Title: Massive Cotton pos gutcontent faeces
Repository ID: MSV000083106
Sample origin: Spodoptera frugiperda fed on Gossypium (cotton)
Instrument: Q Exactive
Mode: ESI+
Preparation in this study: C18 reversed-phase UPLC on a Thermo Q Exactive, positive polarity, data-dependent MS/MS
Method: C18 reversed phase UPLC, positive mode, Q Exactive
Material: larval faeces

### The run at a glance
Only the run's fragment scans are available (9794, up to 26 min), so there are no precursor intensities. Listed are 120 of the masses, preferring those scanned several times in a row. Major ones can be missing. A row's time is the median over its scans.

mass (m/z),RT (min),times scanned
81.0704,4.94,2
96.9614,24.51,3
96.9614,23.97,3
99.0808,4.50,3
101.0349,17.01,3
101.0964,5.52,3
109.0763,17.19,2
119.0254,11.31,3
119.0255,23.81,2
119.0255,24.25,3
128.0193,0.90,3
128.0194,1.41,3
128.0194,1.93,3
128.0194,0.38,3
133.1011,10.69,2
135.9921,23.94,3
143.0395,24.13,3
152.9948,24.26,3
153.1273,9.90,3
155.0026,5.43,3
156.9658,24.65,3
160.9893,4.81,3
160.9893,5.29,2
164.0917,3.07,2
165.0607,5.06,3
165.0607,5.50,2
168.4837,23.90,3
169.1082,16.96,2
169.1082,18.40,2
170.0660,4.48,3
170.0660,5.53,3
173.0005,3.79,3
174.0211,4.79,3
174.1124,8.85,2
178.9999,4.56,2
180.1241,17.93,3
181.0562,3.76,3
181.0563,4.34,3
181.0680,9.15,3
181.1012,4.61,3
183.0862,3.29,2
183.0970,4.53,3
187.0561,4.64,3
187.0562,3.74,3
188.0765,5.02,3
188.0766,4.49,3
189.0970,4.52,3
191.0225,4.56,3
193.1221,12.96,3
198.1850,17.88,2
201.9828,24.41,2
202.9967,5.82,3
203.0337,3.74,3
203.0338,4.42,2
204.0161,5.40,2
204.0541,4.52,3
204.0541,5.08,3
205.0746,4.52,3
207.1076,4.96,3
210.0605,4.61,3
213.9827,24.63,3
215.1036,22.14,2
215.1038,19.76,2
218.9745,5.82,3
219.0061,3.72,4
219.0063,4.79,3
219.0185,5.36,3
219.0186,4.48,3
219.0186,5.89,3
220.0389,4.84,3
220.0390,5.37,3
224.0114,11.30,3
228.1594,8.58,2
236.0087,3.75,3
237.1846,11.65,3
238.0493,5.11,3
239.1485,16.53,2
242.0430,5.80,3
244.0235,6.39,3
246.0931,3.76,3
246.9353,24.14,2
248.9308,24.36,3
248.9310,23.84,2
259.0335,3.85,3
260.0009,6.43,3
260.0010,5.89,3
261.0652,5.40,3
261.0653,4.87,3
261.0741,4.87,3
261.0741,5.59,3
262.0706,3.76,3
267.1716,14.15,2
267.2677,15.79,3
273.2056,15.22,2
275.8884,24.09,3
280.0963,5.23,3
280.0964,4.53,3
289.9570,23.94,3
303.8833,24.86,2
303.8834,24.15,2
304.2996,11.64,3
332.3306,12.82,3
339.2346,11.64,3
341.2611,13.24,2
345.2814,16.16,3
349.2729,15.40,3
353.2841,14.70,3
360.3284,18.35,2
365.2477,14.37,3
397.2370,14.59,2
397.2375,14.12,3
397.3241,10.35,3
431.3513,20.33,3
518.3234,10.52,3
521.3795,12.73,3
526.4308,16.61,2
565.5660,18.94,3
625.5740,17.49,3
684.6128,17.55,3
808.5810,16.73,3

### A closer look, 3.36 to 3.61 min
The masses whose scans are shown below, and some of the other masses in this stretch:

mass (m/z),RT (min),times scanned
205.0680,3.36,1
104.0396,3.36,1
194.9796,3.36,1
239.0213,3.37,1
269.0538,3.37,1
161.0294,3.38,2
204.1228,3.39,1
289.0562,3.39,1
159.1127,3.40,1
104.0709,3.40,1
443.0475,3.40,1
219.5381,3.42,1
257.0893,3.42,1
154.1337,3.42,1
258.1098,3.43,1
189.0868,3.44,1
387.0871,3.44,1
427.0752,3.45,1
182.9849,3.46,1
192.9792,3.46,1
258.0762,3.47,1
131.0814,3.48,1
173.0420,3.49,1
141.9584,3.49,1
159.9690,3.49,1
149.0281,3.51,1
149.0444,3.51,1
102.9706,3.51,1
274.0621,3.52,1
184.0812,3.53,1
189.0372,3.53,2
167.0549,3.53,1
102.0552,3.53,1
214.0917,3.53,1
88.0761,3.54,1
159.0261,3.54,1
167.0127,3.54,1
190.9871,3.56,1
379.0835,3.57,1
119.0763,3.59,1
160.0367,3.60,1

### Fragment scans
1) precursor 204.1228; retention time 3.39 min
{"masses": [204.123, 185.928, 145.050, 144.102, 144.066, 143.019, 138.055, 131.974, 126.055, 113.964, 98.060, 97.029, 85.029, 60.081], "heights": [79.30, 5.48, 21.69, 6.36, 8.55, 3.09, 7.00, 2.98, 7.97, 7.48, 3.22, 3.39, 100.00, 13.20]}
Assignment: Composition C9H18NO4+; not identified further. (p = 1.00). Class: Carboxylic acids and derivatives.
Peaks: 204.123 = C9H18NO4+ (precursor); 145.050 = C6H9O4+; 144.102 = C7H14NO2+; 144.066 = C6H10NO3+; 138.055 = C7H8NO2+; 126.055 = C6H8NO2+; 85.029 = C4H5O2+; 60.081 = C3H10N+

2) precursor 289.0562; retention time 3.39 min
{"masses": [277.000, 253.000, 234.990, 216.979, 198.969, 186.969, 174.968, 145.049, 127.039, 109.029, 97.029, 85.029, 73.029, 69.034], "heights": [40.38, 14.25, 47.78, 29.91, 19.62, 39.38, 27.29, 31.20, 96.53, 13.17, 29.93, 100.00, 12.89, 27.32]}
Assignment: Small ions: 127.039 C6H7O3+, 109.029 C6H5O2+, 97.029 C5H5O2+, 85.029 C4H5O2+, 73.029 C3H5O2+, 69.034 C4H5O+.

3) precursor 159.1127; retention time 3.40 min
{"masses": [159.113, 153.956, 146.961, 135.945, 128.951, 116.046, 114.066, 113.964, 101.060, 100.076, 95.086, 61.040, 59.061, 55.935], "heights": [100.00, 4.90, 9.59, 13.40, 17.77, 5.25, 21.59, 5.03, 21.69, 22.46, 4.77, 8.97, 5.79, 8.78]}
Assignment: Ion C7H15N2O2+, likely [M+H]+ of C7H14N2O2; structure open.

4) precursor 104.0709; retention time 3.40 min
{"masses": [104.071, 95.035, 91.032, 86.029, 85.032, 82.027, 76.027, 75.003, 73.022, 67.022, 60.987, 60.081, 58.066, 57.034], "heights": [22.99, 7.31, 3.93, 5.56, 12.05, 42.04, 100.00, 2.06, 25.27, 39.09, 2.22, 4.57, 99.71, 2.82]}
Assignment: Composition C4H10NO2+; not identified further. A better scan would help confirm this. Some main peaks are unassigned, so the spectrum may be mixed.

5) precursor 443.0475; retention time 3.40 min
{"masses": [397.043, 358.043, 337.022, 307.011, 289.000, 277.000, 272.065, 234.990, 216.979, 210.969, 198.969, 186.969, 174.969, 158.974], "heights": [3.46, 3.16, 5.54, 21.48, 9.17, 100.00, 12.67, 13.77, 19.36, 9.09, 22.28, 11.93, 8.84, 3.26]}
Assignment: No confident match or formula.

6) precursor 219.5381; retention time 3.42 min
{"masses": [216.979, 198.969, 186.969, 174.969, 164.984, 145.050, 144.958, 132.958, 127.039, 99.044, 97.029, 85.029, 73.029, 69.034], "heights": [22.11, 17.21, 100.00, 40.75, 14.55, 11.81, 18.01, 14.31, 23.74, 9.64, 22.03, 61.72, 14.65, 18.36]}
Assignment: Unknown.

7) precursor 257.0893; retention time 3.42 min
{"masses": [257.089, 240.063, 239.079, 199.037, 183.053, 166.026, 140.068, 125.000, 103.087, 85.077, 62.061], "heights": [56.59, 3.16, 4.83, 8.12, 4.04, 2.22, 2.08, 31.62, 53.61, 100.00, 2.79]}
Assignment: Tentative composition C7H18N2O6P+. (p = 0.70).
Peaks: 257.089 = C7H18N2O6P+ (precursor); 239.079 = C7H16N2O5P+; 199.037 = C5H12O6P+; 183.053 = C4H12N2O4P+; 125.000 = C2H6O4P+; 103.087 = C4H11N2O+; 85.077 = C4H9N2+

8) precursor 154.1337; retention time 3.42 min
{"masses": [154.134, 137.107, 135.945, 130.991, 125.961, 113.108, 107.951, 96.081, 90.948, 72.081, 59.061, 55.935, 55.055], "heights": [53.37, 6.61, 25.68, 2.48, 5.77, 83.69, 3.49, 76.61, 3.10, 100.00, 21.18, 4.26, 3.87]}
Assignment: Composition C8H16N3+; not identified further. (p = 1.00).
Peaks: 154.134 = C8H16N3+ (precursor); 137.107 = C8H13N2+; 113.108 = C6H13N2+; 96.081 = C6H10N+; 72.081 = C4H10N+; 59.061 = C2H7N2+

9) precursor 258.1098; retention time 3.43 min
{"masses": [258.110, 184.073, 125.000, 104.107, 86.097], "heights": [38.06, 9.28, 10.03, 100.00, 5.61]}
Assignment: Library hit: Glycero-3-phosphocholine; C8H20NO6P; [M+H]+; P(=O)([O-])(OCC[N+](C)(C)C)OCC(O)CO.
Peaks: 258.110 = C8H21NO6P+ (precursor); 184.073 = C5H15NO4P+; 125.000 = C2H6O4P+; 104.107 = C5H14NO+; 86.097 = C5H12N+

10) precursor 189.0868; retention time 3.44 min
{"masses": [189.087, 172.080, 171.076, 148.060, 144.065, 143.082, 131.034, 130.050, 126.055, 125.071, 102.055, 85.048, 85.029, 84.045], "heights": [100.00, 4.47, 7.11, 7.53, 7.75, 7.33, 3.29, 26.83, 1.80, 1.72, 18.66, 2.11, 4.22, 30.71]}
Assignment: Ion C7H13N2O4+, likely [M+H]+ of C7H12N2O4; structure open. (p = 0.97).
Peaks: 189.087 = C7H13N2O4+ (precursor); 171.076 = C7H11N2O3+; 148.060 = C5H10NO4+; 144.065 = C6H10NO3+; 143.082 = C6H11N2O2+; 131.034 = C5H7O4+; 130.050 = C5H8NO3+; 126.055 = C6H8NO2+; 125.071 = C6H9N2O+; 102.055 = C4H8NO2+; 85.029 = C4H5O2+; 84.045 = C4H6NO+
Candidates for C7H12N2O4 [M+H]+, with the chance of each: 2-(1-aminoethylideneamino)pentanedioic acid, CC(N)=NC(CCC(=O)O)C(=O)O (0.44); 2-(ethyldiazenyl)pentanedioic acid, CCN=NC(CCC(=O)O)C(=O)O (0.06); 2-(methyliminomethylamino)pentanedioic acid, CN=CNC(CCC(=O)O)C(=O)O (0.05); something else (0.45)

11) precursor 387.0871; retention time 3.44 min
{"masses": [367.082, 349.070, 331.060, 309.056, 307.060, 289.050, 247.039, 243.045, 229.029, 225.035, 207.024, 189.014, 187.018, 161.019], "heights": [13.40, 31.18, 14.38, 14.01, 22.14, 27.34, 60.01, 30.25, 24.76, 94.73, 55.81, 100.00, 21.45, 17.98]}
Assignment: Losses from the precursor: HF to 367.082, C6H10O5 to 225.035, C6H12O6 to 207.024.

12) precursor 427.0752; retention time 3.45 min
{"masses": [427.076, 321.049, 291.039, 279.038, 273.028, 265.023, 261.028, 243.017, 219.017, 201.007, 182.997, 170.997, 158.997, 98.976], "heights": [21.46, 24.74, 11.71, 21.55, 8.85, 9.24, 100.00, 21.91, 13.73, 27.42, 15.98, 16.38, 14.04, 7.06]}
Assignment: Tentative formulas, best first: C13H20N2O12P+ 0.12.

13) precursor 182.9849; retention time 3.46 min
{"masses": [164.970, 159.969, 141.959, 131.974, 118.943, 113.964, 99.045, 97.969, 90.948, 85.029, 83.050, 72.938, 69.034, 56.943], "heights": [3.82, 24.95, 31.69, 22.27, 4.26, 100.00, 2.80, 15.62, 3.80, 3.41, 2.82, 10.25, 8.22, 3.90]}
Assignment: Reads as inorganic or metal-containing ion. (p = 0.80)

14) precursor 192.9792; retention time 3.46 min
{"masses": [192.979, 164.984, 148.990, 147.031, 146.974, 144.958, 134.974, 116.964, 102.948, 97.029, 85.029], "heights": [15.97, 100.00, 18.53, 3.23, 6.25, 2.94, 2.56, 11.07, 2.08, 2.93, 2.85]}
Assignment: Reads as inorganic or metal-containing ion. (p = 0.80)

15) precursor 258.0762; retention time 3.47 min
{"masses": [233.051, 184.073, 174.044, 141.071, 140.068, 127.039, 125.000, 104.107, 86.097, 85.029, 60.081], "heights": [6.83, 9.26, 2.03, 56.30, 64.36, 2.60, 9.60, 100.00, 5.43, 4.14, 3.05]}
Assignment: Small ions: 104.107 C5H14NO+, 86.097 C5H12N+. Possible markers: 104.107 (choline).

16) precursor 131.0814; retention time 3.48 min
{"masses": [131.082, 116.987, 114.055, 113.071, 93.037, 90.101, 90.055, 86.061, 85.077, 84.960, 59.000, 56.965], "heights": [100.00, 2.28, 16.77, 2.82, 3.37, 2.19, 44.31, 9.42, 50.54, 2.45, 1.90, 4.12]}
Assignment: Composition C5H11N2O2+; not identified further. (p = 1.00). Class: Carboxylic acids and derivatives.
Peaks: 131.082 = C5H11N2O2+ (precursor); 114.055 = C5H8NO2+; 113.071 = C5H9N2O+; 90.055 = C3H8NO2+; 86.061 = C4H8NO+; 85.077 = C4H9N2+

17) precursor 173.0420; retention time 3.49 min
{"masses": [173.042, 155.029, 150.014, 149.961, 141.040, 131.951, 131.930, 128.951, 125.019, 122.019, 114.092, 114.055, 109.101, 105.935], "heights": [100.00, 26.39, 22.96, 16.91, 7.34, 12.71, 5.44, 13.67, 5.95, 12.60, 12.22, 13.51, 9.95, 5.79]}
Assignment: No annotation.

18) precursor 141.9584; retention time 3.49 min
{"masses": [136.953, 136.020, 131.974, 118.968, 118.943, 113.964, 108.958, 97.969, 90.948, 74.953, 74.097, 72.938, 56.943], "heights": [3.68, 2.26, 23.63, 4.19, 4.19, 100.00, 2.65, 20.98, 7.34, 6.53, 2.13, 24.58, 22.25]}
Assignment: Reads as inorganic or metal-containing ion. (p = 0.80)

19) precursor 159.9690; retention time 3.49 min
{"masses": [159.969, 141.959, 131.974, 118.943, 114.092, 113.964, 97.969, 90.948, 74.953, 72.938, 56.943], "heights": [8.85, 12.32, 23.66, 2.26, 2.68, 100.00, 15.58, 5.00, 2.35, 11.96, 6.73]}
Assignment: Reads as inorganic or metal-containing ion. (p = 0.80)

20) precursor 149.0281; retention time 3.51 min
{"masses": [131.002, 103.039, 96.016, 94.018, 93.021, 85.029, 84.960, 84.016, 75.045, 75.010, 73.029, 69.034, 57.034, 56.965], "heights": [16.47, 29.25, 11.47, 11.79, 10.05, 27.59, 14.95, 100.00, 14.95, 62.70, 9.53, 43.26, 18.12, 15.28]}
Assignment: Small ions: 103.039 C4H7O3+, 85.029 C4H5O2+, 75.045 C3H7O2+, 73.029 C3H5O2+, 69.034 C4H5O+, 57.034 C3H5O+.

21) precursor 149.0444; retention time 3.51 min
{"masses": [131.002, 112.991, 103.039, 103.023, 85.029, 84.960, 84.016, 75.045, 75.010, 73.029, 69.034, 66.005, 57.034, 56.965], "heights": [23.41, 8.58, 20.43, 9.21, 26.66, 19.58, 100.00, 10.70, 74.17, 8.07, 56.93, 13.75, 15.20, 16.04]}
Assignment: Composition C5H9O5+; not identified further. Possibly formed in the source. Some main peaks are unassigned, so the spectrum may be mixed.

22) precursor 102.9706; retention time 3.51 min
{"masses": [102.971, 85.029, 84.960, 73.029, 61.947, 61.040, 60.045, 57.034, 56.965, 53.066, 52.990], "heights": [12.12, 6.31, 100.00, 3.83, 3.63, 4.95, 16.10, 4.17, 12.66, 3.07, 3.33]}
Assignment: Reads as calcium adduct ion (CaC2H2NNa+). (p = 0.59)

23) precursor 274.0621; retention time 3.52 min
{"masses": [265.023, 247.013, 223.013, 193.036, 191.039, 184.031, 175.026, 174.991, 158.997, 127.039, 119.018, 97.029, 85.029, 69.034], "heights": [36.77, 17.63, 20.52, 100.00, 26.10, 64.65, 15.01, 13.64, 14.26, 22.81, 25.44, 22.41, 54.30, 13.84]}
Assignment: Small ions: 69.034 C4H5O+.

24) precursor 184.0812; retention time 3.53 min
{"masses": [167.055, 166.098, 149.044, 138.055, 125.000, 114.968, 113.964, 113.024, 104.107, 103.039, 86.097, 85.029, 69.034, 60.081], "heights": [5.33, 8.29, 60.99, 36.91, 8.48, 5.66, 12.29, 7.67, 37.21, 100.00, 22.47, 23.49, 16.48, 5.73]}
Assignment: Losses from the precursor: H2O + NH3 to 149.044. Small ions: 86.097 C5H12N+, 69.034 C4H5O+, 60.081 C3H10N+.

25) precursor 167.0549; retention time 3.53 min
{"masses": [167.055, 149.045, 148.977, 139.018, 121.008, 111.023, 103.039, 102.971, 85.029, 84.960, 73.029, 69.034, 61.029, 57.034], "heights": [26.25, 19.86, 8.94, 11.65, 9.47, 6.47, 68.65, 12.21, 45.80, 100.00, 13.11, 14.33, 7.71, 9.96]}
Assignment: Ion C5H11O6+, likely [M+H]+ of C5H10O6; structure open. (p = 0.90).
Peaks: 167.055 = C5H11O6+ (precursor); 149.045 = C5H9O5+; 103.039 = C4H7O3+; 85.029 = C4H5O2+; 73.029 = C3H5O2+; 69.034 = C4H5O+; 61.029 = C2H5O2+; 57.034 = C3H5O+
Candidates for C5H10O6 [M+H]+, with the chance of each: Xylonic acid, O=C(O)C(O)C(O)C(O)CO (0.47); Apionic acid, O=C(O)C(O)C(O)(CO)CO (0.08); something else (0.45)

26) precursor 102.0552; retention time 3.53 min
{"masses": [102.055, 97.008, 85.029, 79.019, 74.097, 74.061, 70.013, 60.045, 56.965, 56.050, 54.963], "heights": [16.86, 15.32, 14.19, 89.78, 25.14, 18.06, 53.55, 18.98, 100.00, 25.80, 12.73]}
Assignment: Tentative composition C4H8NO2+.

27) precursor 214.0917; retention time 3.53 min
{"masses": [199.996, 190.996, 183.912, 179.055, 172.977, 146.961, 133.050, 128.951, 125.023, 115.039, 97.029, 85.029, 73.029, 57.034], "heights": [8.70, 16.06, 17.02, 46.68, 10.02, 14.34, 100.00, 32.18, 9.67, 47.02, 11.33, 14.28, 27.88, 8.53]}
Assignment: Ion C6H16NO7+, likely [M+NH4]+ of C6H12O7; structure open. (p = 1.00). Class: Organooxygen compounds.
Peaks: 179.055 = C6H11O6+; 133.050 = C5H9O4+; 125.023 = C6H5O3+; 115.039 = C5H7O3+; 97.029 = C5H5O2+; 85.029 = C4H5O2+; 73.029 = C3H5O2+; 57.034 = C3H5O+
Candidates for C6H12O7 [M+NH4]+, with the chance of each: Gluconic acid, O=C(O)C(O)C(O)C(O)C(O)CO (0.22); something else (0.78)

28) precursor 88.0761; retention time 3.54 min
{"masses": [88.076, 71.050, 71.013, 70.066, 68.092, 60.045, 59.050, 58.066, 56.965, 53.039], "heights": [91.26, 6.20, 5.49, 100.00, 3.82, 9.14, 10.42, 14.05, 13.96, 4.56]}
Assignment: Ion C4H10NO+, likely [M+H]+ of C4H9NO; structure open. (p = 0.79).
Peaks: 88.076 = C4H10NO+ (precursor); 71.050 = C4H7O+; 70.066 = C4H8N+; 60.045 = C2H6NO+; 59.050 = C3H7O+; 58.066 = C3H8N+; 53.039 = C4H5+
Candidates for C4H9NO [M+H]+, with the chance of each: 2-methylazetidin-2-ol, CC1(O)CCN1 (0.07); 3-aminobut-3-en-2-ol, C=C(N)C(C)O (0.05); 1-imino-2-methylpropan-2-ol, CC(C)(O)C=N (0.03); something else (0.85)

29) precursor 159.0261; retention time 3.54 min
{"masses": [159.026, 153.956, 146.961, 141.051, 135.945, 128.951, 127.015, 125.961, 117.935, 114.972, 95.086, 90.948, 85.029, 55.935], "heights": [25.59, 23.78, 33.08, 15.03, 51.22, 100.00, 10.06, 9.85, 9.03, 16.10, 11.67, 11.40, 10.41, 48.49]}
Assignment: Reads as inorganic or metal-containing ion. (p = 0.80)

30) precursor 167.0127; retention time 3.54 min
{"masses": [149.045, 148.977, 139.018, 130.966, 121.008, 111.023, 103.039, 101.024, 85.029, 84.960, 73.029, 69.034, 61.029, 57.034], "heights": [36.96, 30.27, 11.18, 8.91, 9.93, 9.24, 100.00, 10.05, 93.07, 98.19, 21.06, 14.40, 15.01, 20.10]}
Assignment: Reads as inorganic or metal-containing ion. A better scan would help confirm this. (p = 0.78)

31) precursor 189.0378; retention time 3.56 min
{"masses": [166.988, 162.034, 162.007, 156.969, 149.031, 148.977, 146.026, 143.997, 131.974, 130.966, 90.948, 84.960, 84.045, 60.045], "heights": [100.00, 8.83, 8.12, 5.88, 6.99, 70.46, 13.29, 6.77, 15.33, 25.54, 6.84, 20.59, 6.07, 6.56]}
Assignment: Appears at about the same time as scan 25, and the two masses fit one molecule, C5H10O6, as [M+H]+ there and [M+Na]+ here. That would make the ion C5H10NaO6+.

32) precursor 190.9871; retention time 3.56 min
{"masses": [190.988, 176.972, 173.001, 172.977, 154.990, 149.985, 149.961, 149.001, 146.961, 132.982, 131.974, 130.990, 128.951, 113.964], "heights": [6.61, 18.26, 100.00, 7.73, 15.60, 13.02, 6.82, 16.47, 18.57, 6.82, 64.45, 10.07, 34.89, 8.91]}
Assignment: Reads as inorganic or metal-containing ion. (p = 0.80)

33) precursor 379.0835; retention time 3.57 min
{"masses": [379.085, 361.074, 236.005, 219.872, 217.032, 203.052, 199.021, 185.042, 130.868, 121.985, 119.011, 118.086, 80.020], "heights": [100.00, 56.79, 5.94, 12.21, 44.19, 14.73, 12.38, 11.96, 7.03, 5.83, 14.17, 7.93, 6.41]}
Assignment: Ion C12H20NaO12+, likely [M+Na]+ of C12H20O12; structure open. (p = 0.95).
Peaks: 379.085 = C12H20NaO12+ (precursor); 361.074 = C12H18NaO11+; 217.032 = C6H10NaO7+; 185.042 = C6H10NaO5+; 119.011 = C5H4NaO2+

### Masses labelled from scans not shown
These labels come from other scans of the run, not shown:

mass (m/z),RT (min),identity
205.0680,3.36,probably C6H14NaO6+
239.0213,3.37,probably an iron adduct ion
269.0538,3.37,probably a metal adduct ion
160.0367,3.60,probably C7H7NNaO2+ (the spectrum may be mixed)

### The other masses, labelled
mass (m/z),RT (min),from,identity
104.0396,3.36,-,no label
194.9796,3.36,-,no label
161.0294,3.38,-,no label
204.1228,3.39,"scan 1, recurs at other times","C9H18NO4+ (perhaps background, or a peak's tail)"
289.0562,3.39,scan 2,no label
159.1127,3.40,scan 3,probably C7H14N2O2 [M+H]+
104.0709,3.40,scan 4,probably C4H10NO2+ (the spectrum may be mixed)
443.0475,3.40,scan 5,no label
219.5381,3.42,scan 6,no label
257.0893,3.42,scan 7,tentatively C7H18N2O6P+
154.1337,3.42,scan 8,C8H16N3+
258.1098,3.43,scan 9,"putatively Glycero-3-phosphocholine, C8H20NO6P [M+H]+"
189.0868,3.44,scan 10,probably C7H12N2O4 [M+H]+
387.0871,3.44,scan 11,no label
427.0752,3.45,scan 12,no label
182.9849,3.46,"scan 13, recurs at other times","probably an inorganic or metal-containing ion (perhaps background, or a peak's tail)"
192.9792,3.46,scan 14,probably an inorganic or metal-containing ion
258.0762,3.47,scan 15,no label
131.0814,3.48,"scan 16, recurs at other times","C5H11N2O2+ (perhaps background, or a peak's tail)"
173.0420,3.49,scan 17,no label
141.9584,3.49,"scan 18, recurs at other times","probably an inorganic or metal-containing ion (perhaps background, or a peak's tail)"
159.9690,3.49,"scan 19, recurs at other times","probably an inorganic or metal-containing ion (perhaps background, or a peak's tail)"
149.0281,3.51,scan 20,no label
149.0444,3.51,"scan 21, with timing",probably [M+H-H2O]+ of the molecule that gives 167.0549 (C5H10O6)
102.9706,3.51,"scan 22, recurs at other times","probably a calcium adduct ion (perhaps background, or a peak's tail)"
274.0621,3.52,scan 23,no label
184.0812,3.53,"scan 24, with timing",probably [M+NH4]+ of the molecule that gives 167.0549 (C5H10O6)
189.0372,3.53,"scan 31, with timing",probably [M+Na]+ of the molecule that gives 167.0549 (C5H10O6)
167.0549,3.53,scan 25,probably C5H10O6 [M+H]+
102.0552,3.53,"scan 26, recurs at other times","tentatively C4H8NO2+ (perhaps background, or a peak's tail)"
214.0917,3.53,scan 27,probably C6H12O7 [M+NH4]+
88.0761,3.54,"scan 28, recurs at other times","probably C4H9NO [M+H]+ (perhaps background, or a peak's tail)"
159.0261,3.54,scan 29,probably an inorganic or metal-containing ion
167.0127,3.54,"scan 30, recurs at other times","probably an inorganic or metal-containing ion (perhaps background, or a peak's tail)"
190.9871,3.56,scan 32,probably an inorganic or metal-containing ion
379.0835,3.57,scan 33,probably C12H20O12 [M+Na]+
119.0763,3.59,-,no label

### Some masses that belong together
- At 3.53 min, 4 masses probably come from one molecule, C5H10O6: 167.0549 [M+H]+, 189.0372 [M+Na]+, 184.0812 [M+NH4]+ and 149.0444 [M+H-H2O]+.